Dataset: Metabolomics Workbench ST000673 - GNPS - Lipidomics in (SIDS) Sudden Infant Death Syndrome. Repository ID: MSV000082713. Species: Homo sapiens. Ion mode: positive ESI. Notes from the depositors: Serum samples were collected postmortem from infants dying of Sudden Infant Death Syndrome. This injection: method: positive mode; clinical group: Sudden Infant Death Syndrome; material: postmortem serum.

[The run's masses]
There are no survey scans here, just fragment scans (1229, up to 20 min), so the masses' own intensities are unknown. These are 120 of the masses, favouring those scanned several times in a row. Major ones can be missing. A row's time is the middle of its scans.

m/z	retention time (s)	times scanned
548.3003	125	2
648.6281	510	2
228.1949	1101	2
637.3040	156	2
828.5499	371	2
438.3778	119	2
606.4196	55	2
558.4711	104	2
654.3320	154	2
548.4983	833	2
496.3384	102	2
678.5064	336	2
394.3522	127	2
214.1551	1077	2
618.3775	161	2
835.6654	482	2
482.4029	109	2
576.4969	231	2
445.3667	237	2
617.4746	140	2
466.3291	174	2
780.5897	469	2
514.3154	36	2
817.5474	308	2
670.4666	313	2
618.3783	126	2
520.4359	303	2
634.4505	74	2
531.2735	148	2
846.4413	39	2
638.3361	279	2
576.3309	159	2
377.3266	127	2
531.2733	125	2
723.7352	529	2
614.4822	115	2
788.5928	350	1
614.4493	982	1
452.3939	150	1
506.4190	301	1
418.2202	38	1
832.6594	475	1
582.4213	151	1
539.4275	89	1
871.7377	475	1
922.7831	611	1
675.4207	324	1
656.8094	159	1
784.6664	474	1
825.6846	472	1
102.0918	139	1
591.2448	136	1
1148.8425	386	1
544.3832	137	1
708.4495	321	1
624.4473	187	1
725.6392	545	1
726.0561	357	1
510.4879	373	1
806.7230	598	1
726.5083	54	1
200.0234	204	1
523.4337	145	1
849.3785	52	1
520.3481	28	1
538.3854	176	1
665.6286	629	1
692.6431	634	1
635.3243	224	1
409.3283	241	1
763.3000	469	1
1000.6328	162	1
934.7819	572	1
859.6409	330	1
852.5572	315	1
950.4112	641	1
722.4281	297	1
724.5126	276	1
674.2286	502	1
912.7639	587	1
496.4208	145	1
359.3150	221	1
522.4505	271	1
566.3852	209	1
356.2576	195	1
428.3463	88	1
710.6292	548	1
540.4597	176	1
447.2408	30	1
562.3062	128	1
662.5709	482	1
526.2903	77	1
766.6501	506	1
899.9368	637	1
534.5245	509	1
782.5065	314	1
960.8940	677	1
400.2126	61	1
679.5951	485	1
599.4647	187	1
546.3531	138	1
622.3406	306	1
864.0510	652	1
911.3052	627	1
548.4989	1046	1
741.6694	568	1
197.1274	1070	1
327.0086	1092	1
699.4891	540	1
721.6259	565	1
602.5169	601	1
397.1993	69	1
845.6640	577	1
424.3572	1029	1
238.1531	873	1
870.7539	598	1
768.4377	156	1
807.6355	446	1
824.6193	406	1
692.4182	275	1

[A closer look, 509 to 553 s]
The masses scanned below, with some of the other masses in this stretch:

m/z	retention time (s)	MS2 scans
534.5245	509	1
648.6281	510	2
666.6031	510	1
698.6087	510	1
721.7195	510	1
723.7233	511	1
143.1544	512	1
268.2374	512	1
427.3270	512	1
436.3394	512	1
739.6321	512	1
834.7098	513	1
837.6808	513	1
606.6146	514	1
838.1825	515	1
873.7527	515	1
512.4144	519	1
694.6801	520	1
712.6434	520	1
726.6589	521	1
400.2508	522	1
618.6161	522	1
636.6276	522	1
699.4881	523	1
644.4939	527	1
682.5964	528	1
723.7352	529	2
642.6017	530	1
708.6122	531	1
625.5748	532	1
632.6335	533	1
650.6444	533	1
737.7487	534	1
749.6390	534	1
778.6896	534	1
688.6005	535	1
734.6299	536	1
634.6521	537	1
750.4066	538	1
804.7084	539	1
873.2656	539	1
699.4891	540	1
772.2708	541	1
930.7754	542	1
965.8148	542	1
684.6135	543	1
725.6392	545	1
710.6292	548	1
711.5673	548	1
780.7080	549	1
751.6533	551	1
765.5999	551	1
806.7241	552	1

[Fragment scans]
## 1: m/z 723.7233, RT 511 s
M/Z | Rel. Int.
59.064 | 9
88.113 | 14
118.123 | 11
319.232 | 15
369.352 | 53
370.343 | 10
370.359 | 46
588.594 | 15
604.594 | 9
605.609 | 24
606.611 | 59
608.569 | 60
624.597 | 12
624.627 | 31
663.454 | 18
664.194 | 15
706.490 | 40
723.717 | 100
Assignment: Fragments with one fitting formula: 118.123 C6H16NO+.

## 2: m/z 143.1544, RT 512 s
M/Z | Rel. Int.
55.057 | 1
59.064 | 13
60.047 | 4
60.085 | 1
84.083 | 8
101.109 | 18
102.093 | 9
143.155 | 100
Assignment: Ion formula probably C8H19N2+. The call may need more than this one scan.

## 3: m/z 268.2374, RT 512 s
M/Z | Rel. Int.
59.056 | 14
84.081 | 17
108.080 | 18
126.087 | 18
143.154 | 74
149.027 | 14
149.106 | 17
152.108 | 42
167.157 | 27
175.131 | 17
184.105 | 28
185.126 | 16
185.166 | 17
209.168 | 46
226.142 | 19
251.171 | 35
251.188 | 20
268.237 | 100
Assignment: Fragments with one fitting formula: 152.108 C9H14NO+, 143.154 C8H19N2+, 84.081 C5H10N+. Often a marker: 84.081 (lysine or pipecolate immonium); isomers are possible.

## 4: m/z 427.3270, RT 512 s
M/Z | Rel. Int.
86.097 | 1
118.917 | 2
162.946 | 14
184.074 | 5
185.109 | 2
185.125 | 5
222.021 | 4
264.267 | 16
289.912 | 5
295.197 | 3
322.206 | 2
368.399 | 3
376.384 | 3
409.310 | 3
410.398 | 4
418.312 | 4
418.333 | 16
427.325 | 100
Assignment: Fragments with one fitting formula: 86.097 C5H12N+.

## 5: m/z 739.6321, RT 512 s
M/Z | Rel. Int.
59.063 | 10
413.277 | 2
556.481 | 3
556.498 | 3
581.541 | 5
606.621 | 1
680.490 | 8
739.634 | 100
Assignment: Ion formula C47H83N2O4+; adduct and structure open. This ion alone may not settle the call.

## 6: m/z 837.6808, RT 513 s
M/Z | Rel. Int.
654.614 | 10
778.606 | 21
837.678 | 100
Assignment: [M+Na]+ of SM 42:1;O2, C47H95N2O6P. Estimated probability 0.94.
Fragment ions: m/z 778.606 C44H86NNaO6P+ (C3H9N lost); m/z 837.678 precursor

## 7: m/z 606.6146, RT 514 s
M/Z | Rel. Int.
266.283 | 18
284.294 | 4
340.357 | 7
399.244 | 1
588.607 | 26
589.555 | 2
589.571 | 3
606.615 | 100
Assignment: Ion formula C40H80NO2+; adduct and structure open. Estimated probability 1.00. Likely class: Sphingolipids.
Fragment ions: m/z 266.283 C18H36N+; m/z 284.294 C18H38NO+; m/z 340.357 C22H46NO+; m/z 588.607 C40H78NO+ (H2O lost); m/z 606.615 precursor

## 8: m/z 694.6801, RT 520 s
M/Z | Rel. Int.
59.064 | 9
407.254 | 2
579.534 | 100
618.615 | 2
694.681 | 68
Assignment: Likely inorganic or metal-containing ion. Estimated probability 0.80.

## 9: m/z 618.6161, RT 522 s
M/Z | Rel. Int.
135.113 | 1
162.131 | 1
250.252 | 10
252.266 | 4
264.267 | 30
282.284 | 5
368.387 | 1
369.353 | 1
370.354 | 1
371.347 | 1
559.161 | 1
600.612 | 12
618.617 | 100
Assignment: Ion formula C41H80NO2+; adduct and structure open. Estimated probability 1.00. Likely class: Sphingolipids.
Fragment ions: m/z 250.252 C17H32N+; m/z 264.267 C18H34N+; m/z 368.387 C24H50NO+; m/z 600.612 C41H78NO+ (H2O lost); m/z 618.617 precursor

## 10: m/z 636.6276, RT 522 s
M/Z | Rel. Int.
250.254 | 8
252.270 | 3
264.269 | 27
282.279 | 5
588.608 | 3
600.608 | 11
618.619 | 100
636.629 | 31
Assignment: A weak lead: Cer 41:1;O2, C41H81NO3, [M+H]+. Estimated probability 0.55.
Fragment ions: m/z 250.254 C17H32N+; m/z 264.269 C18H34N+; m/z 282.279 C18H36NO+; m/z 600.608 C41H78NO+ (2 H2O lost); m/z 618.619 C41H80NO2+ (H2O lost); m/z 636.629 precursor

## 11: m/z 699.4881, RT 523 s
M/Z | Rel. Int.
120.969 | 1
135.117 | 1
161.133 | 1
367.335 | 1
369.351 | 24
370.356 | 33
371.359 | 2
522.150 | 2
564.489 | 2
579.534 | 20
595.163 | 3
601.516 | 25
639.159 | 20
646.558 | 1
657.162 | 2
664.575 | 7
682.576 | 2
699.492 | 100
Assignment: Probably PA 34:0, C37H73O8P, as [M+Na]+. Estimated probability 0.80.
Fragment ions: m/z 579.534 C35H72NaO4+ (C2HO4P lost); m/z 601.516 C37H70NaO4+ (H3PO4 lost); m/z 699.492 precursor

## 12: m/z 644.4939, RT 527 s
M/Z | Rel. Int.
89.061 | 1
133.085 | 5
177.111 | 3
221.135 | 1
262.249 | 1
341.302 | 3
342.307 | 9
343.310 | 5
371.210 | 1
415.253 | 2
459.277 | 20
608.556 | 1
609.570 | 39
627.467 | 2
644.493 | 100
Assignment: Ion formula C32H70NO11+; adduct and structure open. This scan alone may not settle the call.

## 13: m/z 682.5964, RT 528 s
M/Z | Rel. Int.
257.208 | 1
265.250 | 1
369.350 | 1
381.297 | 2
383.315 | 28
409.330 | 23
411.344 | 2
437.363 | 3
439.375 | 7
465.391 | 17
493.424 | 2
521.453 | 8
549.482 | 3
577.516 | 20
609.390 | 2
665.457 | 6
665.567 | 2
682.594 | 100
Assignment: Lipid: TG 38:1 (C41H76O6, [M+NH4]+).
Fragment ions: m/z 369.350 C27H45+; m/z 383.315 C23H43O4+; m/z 409.330 C25H45O4+; m/z 437.363 C27H49O4+; m/z 465.391 C29H53O4+; m/z 493.424 C31H57O4+ (C10H23NO2 lost); m/z 577.516 C37H69O4+ (C4H11NO2 lost); m/z 682.594 precursor

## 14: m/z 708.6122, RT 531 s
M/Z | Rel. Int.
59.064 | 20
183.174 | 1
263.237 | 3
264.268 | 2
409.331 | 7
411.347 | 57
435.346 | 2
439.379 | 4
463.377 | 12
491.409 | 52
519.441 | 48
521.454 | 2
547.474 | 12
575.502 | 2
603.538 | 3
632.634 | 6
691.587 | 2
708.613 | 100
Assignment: triacylglycerol; TG 40:2; C43H78O6; [M+NH4]+.
Fragment ions: m/z 263.237 C18H31O+; m/z 409.331 C25H45O4+; m/z 411.347 C25H47O4+; m/z 439.379 C27H51O4+; m/z 463.377 C29H51O4+; m/z 491.409 C31H55O4+; m/z 519.441 C33H59O4+ (C10H23NO2 lost); m/z 547.474 C35H63O4+ (C8H19NO2 lost); m/z 603.538 C39H71O4+ (C4H11NO2 lost); m/z 708.613 precursor

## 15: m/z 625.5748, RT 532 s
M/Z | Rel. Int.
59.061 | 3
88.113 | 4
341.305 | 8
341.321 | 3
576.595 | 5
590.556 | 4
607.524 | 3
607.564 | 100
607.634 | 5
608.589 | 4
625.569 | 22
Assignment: Ion formula probably C39H77O5+.
Fragment ions: m/z 341.305 C21H41O3+; m/z 607.564 C39H75O4+ (H2O lost)

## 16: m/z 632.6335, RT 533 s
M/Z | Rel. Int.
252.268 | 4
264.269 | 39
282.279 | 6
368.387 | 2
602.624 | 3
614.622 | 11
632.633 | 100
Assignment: Ion formula C42H82NO2+; adduct and structure open. Estimated probability 1.00. Likely class: Sphingolipids.
Fragment ions: m/z 252.268 C17H34N+; m/z 264.269 C18H34N+; m/z 282.279 C18H36NO+; m/z 368.387 C24H50NO+; m/z 602.624 C41H80NO+ (CH2O lost); m/z 614.622 C42H80NO+ (H2O lost); m/z 632.633 precursor

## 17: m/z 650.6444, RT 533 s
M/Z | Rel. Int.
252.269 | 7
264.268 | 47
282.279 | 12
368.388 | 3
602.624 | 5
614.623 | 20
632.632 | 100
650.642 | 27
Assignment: [M+H]+ of Cer 18:1;O2/24:0, C42H83NO3 (rule-based lipid annotation).
Fragment ions: m/z 252.269 C17H34N+; m/z 264.268 C18H34N+; m/z 282.279 C18H36NO+; m/z 602.624 C41H80NO+ (CH4O2 lost); m/z 614.623 C42H80NO+ (2 H2O lost); m/z 632.632 C42H82NO2+ (H2O lost); m/z 650.642 precursor

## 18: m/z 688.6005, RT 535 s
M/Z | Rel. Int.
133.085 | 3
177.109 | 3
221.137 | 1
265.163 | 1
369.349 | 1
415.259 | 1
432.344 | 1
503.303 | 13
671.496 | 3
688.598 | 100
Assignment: Elutes with scan 17, and together they fit one molecule, C42H83NO3, as [M+H]+ there and [M+K]+ here. So this ion is probably C42H83KNO3+.

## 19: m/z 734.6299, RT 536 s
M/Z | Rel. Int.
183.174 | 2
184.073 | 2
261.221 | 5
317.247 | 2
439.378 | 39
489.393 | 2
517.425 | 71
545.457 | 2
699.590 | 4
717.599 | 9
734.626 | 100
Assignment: Lipid: TG 42:3 (C45H80O6, [M+NH4]+).
Fragment ions: m/z 261.221 C18H29O+; m/z 439.378 C27H51O4+; m/z 517.425 C33H57O4+; m/z 699.590 C45H79O5+ (H2O + NH3 lost); m/z 717.599 C45H81O6+ (NH3 lost); m/z 734.626 precursor

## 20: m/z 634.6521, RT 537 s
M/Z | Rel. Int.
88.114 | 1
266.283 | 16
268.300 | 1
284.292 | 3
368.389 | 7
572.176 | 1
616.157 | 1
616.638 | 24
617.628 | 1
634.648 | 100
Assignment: Ion formula C42H84NO2+; adduct and structure open. Estimated probability 1.00.
Fragment ions: m/z 266.283 C18H36N+; m/z 268.300 C18H38N+; m/z 368.389 C24H50NO+; m/z 616.638 C42H82NO+ (H2O lost); m/z 634.648 precursor

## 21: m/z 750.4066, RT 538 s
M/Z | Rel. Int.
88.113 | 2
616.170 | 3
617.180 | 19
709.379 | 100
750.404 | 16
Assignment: Candidate ion formulas, none certain: C39H60NO13+ 0.08.

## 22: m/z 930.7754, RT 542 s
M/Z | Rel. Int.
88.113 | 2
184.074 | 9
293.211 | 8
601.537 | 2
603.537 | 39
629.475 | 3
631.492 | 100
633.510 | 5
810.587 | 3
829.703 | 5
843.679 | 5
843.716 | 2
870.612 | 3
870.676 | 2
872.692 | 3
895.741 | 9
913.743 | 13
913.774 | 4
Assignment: Ion formula probably C57H104NO8+.
Fragment ions: m/z 293.211 C18H29O3+; m/z 603.537 C39H71O4+; m/z 631.492 C39H67O6+; m/z 633.510 C39H69O6+; m/z 829.703 C56H93O4+; m/z 895.741 C57H99O7+ (H2O + NH3 lost)

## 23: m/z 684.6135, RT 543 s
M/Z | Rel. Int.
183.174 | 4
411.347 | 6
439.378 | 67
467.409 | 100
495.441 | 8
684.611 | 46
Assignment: Level 3: TG 38:0 | C41H78O6 | [M+NH4]+.
Fragment ions: m/z 411.347 C25H47O4+; m/z 439.378 C27H51O4+; m/z 467.409 C29H55O4+; m/z 495.441 C31H59O4+ (C10H23NO2 lost); m/z 684.611 precursor

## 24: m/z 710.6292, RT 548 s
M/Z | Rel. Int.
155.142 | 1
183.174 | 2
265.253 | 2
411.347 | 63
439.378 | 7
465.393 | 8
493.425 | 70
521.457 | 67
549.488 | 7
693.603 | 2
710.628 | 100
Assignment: triacylglycerol; TG 40:1; C43H80O6; [M+NH4]+.
Fragment ions: m/z 411.347 C25H47O4+; m/z 439.378 C27H51O4+; m/z 465.393 C29H53O4+; m/z 493.425 C31H57O4+; m/z 521.457 C33H61O4+ (C10H23NO2 lost); m/z 549.488 C35H65O4+ (C8H19NO2 lost); m/z 710.628 precursor

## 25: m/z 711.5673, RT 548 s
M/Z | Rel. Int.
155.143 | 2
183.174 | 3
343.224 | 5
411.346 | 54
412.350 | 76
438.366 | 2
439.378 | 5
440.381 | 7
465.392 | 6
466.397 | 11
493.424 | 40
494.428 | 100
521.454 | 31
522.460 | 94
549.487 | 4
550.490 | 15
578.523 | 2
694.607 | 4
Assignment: Ion formula C47H76NaO3+; adduct and structure open. This ion alone may not settle the call. Some main peaks are unassigned, so the spectrum may be mixed.

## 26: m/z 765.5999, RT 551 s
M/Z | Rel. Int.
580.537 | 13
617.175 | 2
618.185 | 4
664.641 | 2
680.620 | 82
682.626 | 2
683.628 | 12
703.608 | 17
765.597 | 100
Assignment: Ion formula probably C47H82NaO6+. This ion alone may not settle the call.

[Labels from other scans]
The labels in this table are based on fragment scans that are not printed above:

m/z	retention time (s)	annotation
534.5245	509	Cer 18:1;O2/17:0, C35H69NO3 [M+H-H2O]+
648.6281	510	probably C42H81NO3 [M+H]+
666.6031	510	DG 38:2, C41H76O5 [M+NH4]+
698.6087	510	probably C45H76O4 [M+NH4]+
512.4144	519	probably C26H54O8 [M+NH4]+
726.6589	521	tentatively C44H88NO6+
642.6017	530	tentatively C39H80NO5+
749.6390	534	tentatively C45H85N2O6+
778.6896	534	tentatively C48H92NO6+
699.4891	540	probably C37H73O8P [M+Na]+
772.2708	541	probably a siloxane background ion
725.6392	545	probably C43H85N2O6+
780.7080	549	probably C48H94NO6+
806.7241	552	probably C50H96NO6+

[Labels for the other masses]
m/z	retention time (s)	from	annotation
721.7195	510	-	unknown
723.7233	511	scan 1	unknown
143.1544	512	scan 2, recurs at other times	tentatively C8H19N2+ (perhaps background, or a peak's tail)
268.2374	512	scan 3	unknown
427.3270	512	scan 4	unknown
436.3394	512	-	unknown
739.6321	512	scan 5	probably C47H83N2O4+
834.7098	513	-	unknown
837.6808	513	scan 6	SM 42:1;O2, C47H95N2O6P [M+Na]+
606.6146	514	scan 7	C40H80NO2+
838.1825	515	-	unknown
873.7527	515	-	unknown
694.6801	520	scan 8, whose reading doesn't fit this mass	unknown
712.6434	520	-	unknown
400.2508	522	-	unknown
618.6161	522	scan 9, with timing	probably [M+H-H2O]+ of the molecule that gives 636.6276 (tentatively Cer 41:1;O2)
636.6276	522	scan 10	tentatively Cer 41:1;O2, C41H81NO3 [M+H]+
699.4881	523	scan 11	likely PA 34:0, C37H73O8P [M+Na]+
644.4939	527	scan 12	probably C32H70NO11+
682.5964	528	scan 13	TG 38:1, C41H76O6 [M+NH4]+
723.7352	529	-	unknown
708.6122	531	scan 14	TG 40:2, C43H78O6 [M+NH4]+
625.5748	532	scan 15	tentatively C39H77O5+
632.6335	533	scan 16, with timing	probably [M+H-H2O]+ of the molecule that gives 650.6444 (Cer 18:1;O2/24:0)
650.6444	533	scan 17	Cer 18:1;O2/24:0, C42H83NO3 [M+H]+
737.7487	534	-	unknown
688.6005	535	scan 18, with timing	probably [M+K]+ of the molecule that gives 650.6444 (Cer 18:1;O2/24:0)
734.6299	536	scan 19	TG 42:3, C45H80O6 [M+NH4]+
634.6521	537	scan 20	C42H84NO2+
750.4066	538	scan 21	unknown
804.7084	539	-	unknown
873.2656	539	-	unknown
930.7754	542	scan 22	tentatively C57H104NO8+
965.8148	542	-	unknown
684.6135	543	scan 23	TG 38:0, C41H78O6 [M+NH4]+
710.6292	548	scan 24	TG 40:1, C43H80O6 [M+NH4]+
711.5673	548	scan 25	probably C47H76NaO3+ (the spectrum may be mixed)
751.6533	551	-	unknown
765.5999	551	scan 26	tentatively C47H82NaO6+

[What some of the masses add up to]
- At 522 s, 2 masses probably come from one molecule, tentatively Cer 41:1;O2 (C41H81NO3): 636.6276 [M+H]+ and 618.6161 [M+H-H2O]+.
- At 533 s, 3 masses probably come from one molecule, Cer 18:1;O2/24:0 (C42H83NO3): 650.6444 [M+H]+, 688.6005 [M+K]+ and 632.6335 [M+H-H2O]+.